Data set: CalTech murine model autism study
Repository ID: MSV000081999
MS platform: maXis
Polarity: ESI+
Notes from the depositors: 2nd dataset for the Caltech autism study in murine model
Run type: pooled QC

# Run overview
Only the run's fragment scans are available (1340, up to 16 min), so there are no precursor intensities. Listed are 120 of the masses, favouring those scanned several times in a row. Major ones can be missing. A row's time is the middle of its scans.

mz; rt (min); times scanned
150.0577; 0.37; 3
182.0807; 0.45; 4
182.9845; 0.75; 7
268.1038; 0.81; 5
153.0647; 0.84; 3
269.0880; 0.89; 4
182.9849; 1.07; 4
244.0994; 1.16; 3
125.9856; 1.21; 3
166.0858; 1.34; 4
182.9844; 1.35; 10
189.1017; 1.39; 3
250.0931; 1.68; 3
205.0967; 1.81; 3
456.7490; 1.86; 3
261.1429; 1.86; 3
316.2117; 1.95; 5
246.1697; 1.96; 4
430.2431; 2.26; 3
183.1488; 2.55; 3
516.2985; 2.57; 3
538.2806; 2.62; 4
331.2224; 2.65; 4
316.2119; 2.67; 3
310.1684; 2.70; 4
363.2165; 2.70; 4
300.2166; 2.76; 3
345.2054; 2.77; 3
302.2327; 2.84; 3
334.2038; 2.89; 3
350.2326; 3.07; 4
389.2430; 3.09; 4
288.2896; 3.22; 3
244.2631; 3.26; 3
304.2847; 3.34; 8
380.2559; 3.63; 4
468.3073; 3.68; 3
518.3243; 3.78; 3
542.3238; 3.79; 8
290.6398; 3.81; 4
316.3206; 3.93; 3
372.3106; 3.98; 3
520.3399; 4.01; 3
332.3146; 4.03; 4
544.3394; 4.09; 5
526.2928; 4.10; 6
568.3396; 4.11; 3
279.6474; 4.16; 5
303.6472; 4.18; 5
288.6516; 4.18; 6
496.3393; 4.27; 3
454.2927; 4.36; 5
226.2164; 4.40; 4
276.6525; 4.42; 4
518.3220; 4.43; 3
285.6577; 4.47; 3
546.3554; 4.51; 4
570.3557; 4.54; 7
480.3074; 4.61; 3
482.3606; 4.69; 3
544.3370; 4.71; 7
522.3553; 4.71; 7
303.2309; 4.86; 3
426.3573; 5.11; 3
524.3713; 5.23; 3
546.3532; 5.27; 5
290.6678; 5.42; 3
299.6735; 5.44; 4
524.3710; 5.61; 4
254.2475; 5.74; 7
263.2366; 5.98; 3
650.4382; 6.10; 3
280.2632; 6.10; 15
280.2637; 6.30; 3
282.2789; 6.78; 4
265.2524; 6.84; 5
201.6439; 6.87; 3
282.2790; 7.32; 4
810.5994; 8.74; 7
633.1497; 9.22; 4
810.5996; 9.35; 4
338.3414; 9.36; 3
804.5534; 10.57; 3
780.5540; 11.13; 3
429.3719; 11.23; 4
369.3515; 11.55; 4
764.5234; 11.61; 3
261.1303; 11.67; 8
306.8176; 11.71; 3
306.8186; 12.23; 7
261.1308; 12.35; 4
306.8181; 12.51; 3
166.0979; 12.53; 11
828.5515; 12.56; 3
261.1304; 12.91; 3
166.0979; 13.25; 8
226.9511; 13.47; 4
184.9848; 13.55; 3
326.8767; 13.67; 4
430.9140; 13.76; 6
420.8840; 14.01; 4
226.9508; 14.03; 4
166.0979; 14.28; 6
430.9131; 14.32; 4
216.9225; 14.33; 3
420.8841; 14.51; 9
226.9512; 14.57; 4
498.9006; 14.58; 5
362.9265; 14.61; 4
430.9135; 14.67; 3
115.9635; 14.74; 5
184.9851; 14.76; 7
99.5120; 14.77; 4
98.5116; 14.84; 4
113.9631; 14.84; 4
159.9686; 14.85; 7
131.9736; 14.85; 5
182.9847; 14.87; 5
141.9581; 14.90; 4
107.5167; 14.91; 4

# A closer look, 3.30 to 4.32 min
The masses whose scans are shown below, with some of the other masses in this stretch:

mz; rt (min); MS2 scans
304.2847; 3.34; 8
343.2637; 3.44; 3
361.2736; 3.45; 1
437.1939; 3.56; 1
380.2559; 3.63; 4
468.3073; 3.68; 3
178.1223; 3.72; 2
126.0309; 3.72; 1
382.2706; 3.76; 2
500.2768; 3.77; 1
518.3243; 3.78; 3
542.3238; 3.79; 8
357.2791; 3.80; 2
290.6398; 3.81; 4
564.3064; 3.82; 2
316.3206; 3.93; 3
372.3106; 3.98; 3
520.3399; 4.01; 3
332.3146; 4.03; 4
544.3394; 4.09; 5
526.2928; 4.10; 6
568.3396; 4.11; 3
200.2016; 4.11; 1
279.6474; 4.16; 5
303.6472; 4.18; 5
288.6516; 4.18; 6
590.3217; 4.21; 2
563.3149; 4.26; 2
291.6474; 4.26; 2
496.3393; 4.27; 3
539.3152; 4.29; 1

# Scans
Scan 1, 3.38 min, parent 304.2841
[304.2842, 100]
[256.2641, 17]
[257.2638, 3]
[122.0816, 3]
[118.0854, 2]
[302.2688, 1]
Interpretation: Ion formula probably C17H38NO3+. This scan alone may not settle the call. Estimated probability 0.80.
Peak assignments:
  m/z 118.0854 C5H12NO2+
  m/z 122.0816 C4H12NO3+
  m/z 256.2641 C16H34NO+
  m/z 304.2842 C17H38NO3+ precursor

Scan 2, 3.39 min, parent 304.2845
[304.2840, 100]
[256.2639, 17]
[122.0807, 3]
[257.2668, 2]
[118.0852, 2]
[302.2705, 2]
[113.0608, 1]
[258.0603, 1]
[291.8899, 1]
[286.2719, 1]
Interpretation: [M+H]+ of C17H37NO3; a weak lead is N,N-bis(2-hydroxyethyl)tridecan-1-amine oxide, CCCCCCCCCCCCC[N+]([O-])(CCO)CCO or something close to it. Estimated probability 0.51. Class: Organonitrogen compounds.
Peak assignments:
  m/z 113.0608 C6H9O2+
  m/z 118.0852 C5H12NO2+
  m/z 122.0807 C4H12NO3+
  m/z 256.2639 C16H34NO+
  m/z 286.2719 C17H36NO2+
  m/z 304.2840 C17H38NO3+ precursor
Ranked candidates for C17H37NO3 [M+H]+:
  N,N-bis(2-hydroxyethyl)tridecan-1-amine oxide, CCCCCCCCCCCCC[N+]([O-])(CCO)CCO 0.37
  other 0.63

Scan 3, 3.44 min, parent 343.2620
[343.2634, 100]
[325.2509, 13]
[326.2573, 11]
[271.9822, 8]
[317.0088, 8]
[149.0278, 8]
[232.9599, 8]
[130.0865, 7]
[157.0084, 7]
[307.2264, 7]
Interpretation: Ion formula probably C23H35O2+.

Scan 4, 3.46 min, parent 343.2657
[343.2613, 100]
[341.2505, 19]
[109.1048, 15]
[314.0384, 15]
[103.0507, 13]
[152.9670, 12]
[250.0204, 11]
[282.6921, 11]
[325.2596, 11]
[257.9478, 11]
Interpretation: Ion formula probably C23H35O2+. This scan alone may not settle the call.

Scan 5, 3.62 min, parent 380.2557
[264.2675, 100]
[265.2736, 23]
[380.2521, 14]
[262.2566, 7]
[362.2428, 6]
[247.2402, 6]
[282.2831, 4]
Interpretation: Ion formula C18H39NO5P+; adduct and structure open. This scan alone may not settle the call.

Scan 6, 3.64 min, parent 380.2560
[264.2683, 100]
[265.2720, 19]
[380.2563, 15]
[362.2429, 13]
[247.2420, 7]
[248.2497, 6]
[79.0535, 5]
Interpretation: Ion formula C18H39NO5P+; adduct and structure open.

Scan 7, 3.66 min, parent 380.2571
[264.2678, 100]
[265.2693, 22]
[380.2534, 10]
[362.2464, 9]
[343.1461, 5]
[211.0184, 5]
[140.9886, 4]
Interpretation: Ion formula C18H39NO5P+; adduct and structure open.

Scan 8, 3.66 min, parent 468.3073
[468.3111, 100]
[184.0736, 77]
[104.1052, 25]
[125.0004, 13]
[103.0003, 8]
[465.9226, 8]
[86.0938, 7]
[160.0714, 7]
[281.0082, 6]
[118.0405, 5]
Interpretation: Ion formula C22H47NO7P+; adduct and structure open. Estimated probability 0.99. Class: Glycerophospholipids.
Peak assignments:
  m/z 125.0004 C2H6O4P+
  m/z 184.0736 C5H15NO4P+
  m/z 468.3111 C22H47NO7P+ precursor

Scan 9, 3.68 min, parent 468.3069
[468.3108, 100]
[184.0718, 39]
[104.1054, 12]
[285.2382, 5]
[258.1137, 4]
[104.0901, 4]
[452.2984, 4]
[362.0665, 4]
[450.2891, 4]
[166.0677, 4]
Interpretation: [M+H]+ of LPC 14:0, C22H46NO7P (rule-based lipid annotation).
Peak assignments:
  m/z 184.0718 C5H15NO4P+
  m/z 468.3108 C22H47NO7P+ precursor

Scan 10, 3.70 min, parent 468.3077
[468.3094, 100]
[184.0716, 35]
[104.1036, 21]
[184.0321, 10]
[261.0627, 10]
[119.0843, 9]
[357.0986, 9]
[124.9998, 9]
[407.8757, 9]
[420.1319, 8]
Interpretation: Ion formula probably C22H47NO7P+.

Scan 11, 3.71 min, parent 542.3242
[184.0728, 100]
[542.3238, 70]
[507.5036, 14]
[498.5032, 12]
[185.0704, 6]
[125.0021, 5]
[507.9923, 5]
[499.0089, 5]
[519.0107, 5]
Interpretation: C28H49NO7P+; most likely C28H48NO7P as [M+H]+. No structure assigned. Estimated probability 0.79. Class: Glycerophospholipids.
Peak assignments:
  m/z 184.0728 C5H15NO4P+
  m/z 542.3238 C28H49NO7P+ precursor

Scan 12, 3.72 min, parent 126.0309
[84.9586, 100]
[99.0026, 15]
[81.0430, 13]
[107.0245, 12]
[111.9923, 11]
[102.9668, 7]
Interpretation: Ion formula probably C2H9NO3P+. Some main peaks are unassigned, so the spectrum may be mixed.

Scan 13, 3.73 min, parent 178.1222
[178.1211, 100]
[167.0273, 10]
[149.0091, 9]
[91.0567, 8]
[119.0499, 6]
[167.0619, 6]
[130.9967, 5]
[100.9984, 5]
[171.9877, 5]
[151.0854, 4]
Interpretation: Ion formula probably C11H16NO+.

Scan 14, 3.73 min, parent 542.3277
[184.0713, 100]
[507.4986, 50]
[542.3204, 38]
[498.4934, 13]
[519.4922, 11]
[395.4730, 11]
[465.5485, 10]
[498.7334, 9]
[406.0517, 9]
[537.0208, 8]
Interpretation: Ion formula C28H49NO7P+; adduct and structure open. Estimated probability 0.97. Class: Glycerophospholipids. This scan alone may not settle the call.

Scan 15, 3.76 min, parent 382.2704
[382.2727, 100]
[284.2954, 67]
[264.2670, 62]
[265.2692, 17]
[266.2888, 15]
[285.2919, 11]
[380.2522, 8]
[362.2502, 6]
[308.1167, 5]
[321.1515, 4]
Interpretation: Probably SPBP 18:0;O2, C18H40NO5P, as [M+H]+.

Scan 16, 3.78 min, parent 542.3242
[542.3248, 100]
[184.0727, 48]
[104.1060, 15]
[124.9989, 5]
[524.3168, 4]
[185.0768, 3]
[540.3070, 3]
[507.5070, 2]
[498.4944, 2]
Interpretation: lysophosphatidylcholine; LPC 20:5; C28H48NO7P; [M+H]+.
Peak assignments:
  m/z 104.1060 C5H14NO+
  m/z 124.9989 C2H6O4P+
  m/z 184.0727 C5H15NO4P+
  m/z 524.3168 C28H47NO6P+
  m/z 542.3248 C28H49NO7P+ precursor

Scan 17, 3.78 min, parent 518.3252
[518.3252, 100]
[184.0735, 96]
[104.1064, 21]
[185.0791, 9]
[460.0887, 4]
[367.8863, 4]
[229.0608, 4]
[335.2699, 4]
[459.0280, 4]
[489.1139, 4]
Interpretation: Level 3: LPC 18:3 | C26H48NO7P | [M+H]+.
Peak assignments:
  m/z 104.1064 C5H14NO+
  m/z 184.0735 C5H15NO4P+
  m/z 229.0608 C10H14O4P+
  m/z 518.3252 C26H49NO7P+ precursor

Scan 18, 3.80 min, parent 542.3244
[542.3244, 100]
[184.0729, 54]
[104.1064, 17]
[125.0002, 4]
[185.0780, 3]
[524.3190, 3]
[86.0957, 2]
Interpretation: [M+H]+ of LPC 20:5, C28H48NO7P (rule-based lipid annotation).
Peak assignments:
  m/z 86.0957 C5H12N+
  m/z 104.1064 C5H14NO+
  m/z 125.0002 C2H6O4P+
  m/z 184.0729 C5H15NO4P+
  m/z 542.3244 C28H49NO7P+ precursor

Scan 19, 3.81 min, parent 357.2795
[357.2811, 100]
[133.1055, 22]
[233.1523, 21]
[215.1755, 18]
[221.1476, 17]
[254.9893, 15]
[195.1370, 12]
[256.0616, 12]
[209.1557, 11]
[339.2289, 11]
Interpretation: Ion formula C24H37O2+; adduct and structure open. This scan alone may not settle the call.

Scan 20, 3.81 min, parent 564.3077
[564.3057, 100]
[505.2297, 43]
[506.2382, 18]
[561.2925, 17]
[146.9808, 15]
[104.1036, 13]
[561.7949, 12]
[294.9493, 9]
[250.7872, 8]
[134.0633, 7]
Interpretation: Appears at about the same time as scan 16, and together they fit one molecule, C28H48NO7P, as [M+H]+ there and [M+Na]+ here. Tentatively the lipid LPC 20:5 (C28H48NO7P, [M+Na]+).

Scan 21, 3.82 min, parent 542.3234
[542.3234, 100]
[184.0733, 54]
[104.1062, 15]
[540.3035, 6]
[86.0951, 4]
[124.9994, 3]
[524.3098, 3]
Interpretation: lysophosphatidylcholine; LPC 20:5; C28H48NO7P; [M+H]+.
Peak assignments:
  m/z 86.0951 C5H12N+
  m/z 104.1062 C5H14NO+
  m/z 124.9994 C2H6O4P+
  m/z 184.0733 C5H15NO4P+
  m/z 524.3098 C28H47NO6P+
  m/z 542.3234 C28H49NO7P+ precursor

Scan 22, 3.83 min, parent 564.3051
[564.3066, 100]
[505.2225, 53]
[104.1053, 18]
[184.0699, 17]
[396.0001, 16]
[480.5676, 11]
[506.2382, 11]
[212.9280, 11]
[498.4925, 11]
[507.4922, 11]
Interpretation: Comes out with scan 16, and the two masses fit one molecule, C28H48NO7P, as [M+H]+ there and [M+Na]+ here. So this ion is probably C28H48NNaO7P+.

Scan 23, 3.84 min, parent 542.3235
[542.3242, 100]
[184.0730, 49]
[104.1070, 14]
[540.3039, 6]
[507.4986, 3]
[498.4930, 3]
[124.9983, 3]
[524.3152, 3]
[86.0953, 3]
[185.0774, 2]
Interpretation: Fragments are those of a lysophosphatidylcholine. Mass fits LPC 20:5, C28H48NO7P, as [M+H]+.
Peak assignments:
  m/z 86.0953 C5H12N+
  m/z 104.1070 C5H14NO+
  m/z 124.9983 C2H6O4P+
  m/z 184.0730 C5H15NO4P+
  m/z 524.3152 C28H47NO6P+
  m/z 542.3242 C28H49NO7P+ precursor

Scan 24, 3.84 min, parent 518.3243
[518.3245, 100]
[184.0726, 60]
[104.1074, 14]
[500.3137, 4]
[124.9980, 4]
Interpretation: lysophosphatidylcholine; LPC 18:3; C26H48NO7P; [M+H]+.
Peak assignments:
  m/z 104.1074 C5H14NO+
  m/z 184.0726 C5H15NO4P+
  m/z 500.3137 C26H47NO6P+
  m/z 518.3245 C26H49NO7P+ precursor

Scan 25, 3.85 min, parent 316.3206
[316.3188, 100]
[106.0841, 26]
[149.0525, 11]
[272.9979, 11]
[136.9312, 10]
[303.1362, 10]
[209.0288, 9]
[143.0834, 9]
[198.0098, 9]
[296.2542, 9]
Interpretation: Ion formula probably C19H42NO2+.

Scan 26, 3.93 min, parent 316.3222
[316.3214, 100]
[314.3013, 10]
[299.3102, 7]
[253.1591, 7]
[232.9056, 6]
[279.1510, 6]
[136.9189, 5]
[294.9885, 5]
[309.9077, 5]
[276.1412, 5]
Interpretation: Ion formula probably C19H42NO2+. This scan alone may not settle the call.

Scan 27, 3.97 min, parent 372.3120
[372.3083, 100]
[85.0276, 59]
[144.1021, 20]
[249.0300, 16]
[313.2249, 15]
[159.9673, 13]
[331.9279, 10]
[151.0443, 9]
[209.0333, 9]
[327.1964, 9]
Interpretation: Ion formula probably C21H42NO4+.

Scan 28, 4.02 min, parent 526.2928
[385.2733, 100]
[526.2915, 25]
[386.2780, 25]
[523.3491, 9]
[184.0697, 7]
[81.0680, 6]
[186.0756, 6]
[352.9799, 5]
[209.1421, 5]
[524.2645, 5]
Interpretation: Ion formula C27H45NO7P+; adduct and structure open. Estimated probability 0.99. Class: Glycerophospholipids.
Peak assignments:
  m/z 186.0756 C8H12NO4+
  m/z 385.2733 C25H37O3+
  m/z 526.2915 C27H45NO7P+ precursor

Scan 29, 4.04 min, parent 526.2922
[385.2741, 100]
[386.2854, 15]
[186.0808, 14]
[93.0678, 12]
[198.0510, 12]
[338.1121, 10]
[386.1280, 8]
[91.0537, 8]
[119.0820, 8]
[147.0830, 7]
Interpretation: lysophosphatidylethanolamine; LPE 22:6; C27H44NO7P; [M+H]+.
Peak assignments:
  m/z 91.0537 C7H7+
  m/z 198.0510 C5H13NO5P+
  m/z 338.1121 C16H21NO5P+
  m/z 385.2741 C25H37O3+

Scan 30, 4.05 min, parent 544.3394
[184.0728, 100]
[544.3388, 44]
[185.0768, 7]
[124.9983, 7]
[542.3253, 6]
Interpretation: C28H51NO7P+; most likely C28H50NO7P as [M+H]+. No structure assigned. Estimated probability 0.97. Class: Glycerophospholipids.
Peak assignments:
  m/z 124.9983 C2H6O4P+
  m/z 184.0728 C5H15NO4P+
  m/z 544.3388 C28H51NO7P+ precursor

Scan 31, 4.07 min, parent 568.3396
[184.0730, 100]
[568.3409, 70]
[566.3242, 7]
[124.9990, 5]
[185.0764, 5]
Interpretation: Ion formula C30H51NO7P+; adduct and structure open. Estimated probability 0.99. Class: Glycerophospholipids.
Peak assignments:
  m/z 124.9990 C2H6O4P+
  m/z 184.0730 C5H15NO4P+
  m/z 568.3409 C30H51NO7P+ precursor

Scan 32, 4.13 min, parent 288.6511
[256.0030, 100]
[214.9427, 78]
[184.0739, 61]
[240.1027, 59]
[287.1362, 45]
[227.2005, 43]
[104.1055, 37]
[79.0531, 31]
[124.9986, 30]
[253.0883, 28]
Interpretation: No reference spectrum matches. Formula: undetermined.

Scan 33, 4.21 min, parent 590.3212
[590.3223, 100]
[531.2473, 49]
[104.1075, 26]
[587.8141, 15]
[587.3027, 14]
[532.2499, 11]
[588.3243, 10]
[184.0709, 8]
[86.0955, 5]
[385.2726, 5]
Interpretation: Tentatively the lipid LPC 22:6 (C30H50NO7P, [M+Na]+). Estimated probability 0.52.
Peak assignments:
  m/z 86.0955 C5H12N+
  m/z 104.1075 C5H14NO+
  m/z 531.2473 C27H41NaO7P+
  m/z 590.3223 C30H50NNaO7P+ precursor

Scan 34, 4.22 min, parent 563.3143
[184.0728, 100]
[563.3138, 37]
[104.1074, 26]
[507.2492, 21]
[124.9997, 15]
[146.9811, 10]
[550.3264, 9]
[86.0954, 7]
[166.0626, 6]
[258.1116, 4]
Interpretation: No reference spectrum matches. Formula: undetermined. Neutral losses: C4H8 to 507.2492. Small ions: 104.1074 C5H14NO+, 86.0954 C5H12N+. Commonly read as 104.1074 (choline), though other structures fit.

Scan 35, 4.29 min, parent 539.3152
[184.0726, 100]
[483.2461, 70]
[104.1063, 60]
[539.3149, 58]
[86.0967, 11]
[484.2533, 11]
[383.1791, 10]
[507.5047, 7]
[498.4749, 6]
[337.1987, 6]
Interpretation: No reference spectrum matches. Formula: undetermined. Small ions: 104.1063 C5H14NO+, 86.0967 C5H12N+. Commonly read as 104.1063 (choline), though other structures fit.

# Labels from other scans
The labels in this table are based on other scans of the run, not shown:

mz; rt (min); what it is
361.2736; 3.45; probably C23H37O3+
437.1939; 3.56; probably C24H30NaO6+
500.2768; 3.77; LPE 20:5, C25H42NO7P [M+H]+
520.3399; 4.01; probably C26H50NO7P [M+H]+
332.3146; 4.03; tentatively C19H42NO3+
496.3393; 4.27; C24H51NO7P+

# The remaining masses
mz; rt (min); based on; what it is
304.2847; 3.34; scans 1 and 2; tentatively N,N-bis(2-hydroxyethyl)tridecan-1-amine oxide or an isomer, C17H37NO3 [M+H]+, usually a lab contaminant
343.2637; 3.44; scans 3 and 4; tentatively C23H35O2+
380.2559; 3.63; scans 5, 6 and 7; probably C18H39NO5P+
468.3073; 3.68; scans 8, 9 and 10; LPC 14:0, C22H46NO7P [M+H]+
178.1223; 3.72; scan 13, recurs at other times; tentatively C11H16NO+ (perhaps background, or a peak's tail)
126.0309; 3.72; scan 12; tentatively C2H9NO3P+ (the spectrum may be mixed)
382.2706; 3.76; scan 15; likely SPBP 18:0;O2, C18H40NO5P [M+H]+
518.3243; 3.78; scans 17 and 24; LPC 18:3, C26H48NO7P [M+H]+
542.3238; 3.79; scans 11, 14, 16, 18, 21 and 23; LPC 20:5, C28H48NO7P [M+H]+
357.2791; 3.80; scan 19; probably C24H37O2+
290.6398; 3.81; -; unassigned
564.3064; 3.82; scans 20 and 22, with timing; probably [M+Na]+ of the molecule that gives 542.3238 (LPC 20:5)
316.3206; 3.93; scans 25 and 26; tentatively C19H42NO2+
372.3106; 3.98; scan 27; tentatively C21H42NO4+
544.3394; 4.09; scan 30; probably C28H50NO7P [M+H]+
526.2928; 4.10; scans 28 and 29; LPE 22:6, C27H44NO7P [M+H]+
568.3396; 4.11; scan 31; C30H51NO7P+
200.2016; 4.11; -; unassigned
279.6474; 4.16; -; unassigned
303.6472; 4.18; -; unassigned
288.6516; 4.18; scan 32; unassigned
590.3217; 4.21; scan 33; tentatively LPC 22:6, C30H50NO7P [M+Na]+
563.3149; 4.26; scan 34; unassigned
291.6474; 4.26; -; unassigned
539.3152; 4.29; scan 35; unassigned

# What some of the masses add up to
- At 3.79 min, 2 masses probably come from one molecule, LPC 20:5 (C28H48NO7P): 542.3238 [M+H]+ and 564.3064 [M+Na]+.